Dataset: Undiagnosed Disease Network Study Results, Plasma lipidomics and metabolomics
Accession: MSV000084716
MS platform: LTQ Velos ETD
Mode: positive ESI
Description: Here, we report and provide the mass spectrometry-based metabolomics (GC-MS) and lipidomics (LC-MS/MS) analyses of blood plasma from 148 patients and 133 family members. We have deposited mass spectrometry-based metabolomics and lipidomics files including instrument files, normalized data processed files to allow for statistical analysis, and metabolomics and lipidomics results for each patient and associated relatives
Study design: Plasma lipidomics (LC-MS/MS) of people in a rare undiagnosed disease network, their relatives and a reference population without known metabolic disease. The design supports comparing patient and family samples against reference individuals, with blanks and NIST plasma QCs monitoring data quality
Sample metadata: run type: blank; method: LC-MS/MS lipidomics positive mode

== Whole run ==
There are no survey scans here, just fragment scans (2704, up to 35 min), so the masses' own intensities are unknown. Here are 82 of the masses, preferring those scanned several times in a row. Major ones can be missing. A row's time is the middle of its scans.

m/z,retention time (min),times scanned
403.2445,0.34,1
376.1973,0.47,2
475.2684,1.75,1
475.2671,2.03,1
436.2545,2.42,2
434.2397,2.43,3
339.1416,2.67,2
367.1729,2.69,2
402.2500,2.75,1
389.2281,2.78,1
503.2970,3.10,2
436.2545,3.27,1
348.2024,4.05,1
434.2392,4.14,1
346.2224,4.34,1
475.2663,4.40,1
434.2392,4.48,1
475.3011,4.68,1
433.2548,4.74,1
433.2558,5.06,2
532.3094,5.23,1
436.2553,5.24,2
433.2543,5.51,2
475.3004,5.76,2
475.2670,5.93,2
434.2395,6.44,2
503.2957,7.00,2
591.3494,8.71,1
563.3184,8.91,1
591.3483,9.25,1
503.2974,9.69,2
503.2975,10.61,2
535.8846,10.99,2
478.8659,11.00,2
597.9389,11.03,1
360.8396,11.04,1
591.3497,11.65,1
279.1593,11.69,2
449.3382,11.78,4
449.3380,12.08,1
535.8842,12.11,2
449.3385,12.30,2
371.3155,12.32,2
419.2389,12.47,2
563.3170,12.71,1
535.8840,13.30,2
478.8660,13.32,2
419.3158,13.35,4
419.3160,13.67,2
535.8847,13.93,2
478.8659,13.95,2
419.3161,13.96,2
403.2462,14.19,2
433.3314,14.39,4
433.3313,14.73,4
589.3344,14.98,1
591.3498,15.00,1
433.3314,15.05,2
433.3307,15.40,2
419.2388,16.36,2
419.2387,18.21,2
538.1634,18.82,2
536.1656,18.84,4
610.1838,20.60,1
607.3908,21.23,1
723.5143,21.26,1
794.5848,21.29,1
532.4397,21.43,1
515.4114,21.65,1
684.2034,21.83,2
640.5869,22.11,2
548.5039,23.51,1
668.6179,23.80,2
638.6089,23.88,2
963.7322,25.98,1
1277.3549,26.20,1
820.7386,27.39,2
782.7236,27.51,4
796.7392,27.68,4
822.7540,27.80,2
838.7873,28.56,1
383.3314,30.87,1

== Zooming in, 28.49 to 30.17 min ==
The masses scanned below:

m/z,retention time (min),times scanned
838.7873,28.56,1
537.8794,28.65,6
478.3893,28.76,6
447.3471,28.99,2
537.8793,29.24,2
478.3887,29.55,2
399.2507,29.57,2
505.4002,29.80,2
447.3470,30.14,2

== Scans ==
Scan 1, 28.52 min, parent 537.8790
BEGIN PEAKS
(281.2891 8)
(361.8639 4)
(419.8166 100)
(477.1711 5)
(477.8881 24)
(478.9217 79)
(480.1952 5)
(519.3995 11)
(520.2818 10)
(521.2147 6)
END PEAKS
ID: Likely inorganic or metal-containing ion. A better scan would help confirm this. (p = 0.75)

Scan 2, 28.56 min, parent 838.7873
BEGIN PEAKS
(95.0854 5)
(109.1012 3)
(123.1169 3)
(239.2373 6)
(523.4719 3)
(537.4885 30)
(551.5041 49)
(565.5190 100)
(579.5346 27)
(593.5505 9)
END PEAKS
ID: [M+NH4]+ of TG 49:0, C52H100O6 (rule-based lipid annotation).
Assigned peaks:
  95.0854 C7H11+
  239.2373 C16H31O+
  537.4885 C34H65O4+
  551.5041 C35H67O4+
  565.5190 C36H69O4+
  579.5346 C37H71O4+
  593.5505 C38H73O4+

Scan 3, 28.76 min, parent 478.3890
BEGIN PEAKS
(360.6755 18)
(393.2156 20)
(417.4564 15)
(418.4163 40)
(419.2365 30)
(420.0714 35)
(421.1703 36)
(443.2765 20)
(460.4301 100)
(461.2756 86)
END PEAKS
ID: Ion formula probably C29H52NO4+. A better scan would help confirm this.

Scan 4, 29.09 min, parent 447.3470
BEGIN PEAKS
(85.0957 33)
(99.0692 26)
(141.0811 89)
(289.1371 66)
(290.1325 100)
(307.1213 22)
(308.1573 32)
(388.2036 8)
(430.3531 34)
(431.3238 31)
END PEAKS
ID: Ion formula probably C28H47O4+. A better scan would help confirm this. Some main peaks are unassigned, so the spectrum may be mixed.

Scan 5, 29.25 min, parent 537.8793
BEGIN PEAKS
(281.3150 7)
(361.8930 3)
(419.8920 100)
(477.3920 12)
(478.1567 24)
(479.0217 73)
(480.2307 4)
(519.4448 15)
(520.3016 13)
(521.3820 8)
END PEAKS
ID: Likely inorganic or metal-containing ion. A better scan would help confirm this. (p = 0.77)

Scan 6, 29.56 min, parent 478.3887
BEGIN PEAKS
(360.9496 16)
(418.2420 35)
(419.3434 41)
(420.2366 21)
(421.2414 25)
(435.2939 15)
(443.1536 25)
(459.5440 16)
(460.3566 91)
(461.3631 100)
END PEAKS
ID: Ion formula probably C29H52NO4+. A better scan would help confirm this.

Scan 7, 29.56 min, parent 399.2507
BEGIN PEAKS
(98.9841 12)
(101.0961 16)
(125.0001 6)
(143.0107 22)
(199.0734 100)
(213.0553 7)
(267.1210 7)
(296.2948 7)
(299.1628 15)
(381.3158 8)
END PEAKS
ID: [M+H]+ of C18H39O7P, probably Tri(butoxyethyl)phosphate, CCCCOCCOP(=O)(OCCOCCCC)OCCOCCCC. (p = 0.89). Likely class: Organic phosphoric acids and derivatives.
Chance of each structure for C18H39O7P [M+H]+:
  Tri(butoxyethyl)phosphate, CCCCOCCOP(=O)(OCCOCCCC)OCCOCCCC (0.89)
  none of these (0.11)
Assigned peaks:
  98.9841 H4O4P+
  101.0961 C6H13O+ from *CCOCCCC
  125.0001 C2H6O4P+
  143.0107 C2H8O5P+
  199.0734 C6H16O5P+
  299.1628 C12H28O6P+ from *OP(=O)(OCCOCCCC)OCCOCCCC

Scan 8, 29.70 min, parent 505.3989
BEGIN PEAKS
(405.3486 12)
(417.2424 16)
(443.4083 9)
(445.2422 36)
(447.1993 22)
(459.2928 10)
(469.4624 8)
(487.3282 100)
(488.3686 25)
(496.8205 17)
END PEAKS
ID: Ion formula probably C30H53N2O4+. A better scan would help confirm this.

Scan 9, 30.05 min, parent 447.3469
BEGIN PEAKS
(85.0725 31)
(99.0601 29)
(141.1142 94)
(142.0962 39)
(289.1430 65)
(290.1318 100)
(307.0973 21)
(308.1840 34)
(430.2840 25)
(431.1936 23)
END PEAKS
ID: Ion formula probably C28H47O4+. A better scan would help confirm this. Some main peaks are unassigned, so the spectrum may be mixed.

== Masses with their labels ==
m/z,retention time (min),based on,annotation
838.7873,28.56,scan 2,"TG 49:0, C52H100O6 [M+NH4]+"
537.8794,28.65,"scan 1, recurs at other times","probably an inorganic or metal-containing ion (perhaps background, or a peak's tail)"
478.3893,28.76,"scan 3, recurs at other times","tentatively C29H52NO4+ (perhaps background, or a peak's tail)"
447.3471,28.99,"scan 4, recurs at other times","tentatively C28H47O4+ (the spectrum may be mixed) (perhaps background, or a peak's tail)"
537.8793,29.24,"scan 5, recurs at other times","probably an inorganic or metal-containing ion (perhaps background, or a peak's tail)"
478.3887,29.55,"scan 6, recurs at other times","tentatively C29H52NO4+ (perhaps background, or a peak's tail)"
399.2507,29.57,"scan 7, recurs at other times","likely Tri(butoxyethyl)phosphate, C18H39O7P [M+H]+, usually a lab contaminant (perhaps background, or a peak's tail)"
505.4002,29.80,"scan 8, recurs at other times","tentatively C30H53N2O4+ (perhaps background, or a peak's tail)"
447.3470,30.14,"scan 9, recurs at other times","tentatively C28H47O4+ (the spectrum may be mixed) (perhaps background, or a peak's tail)"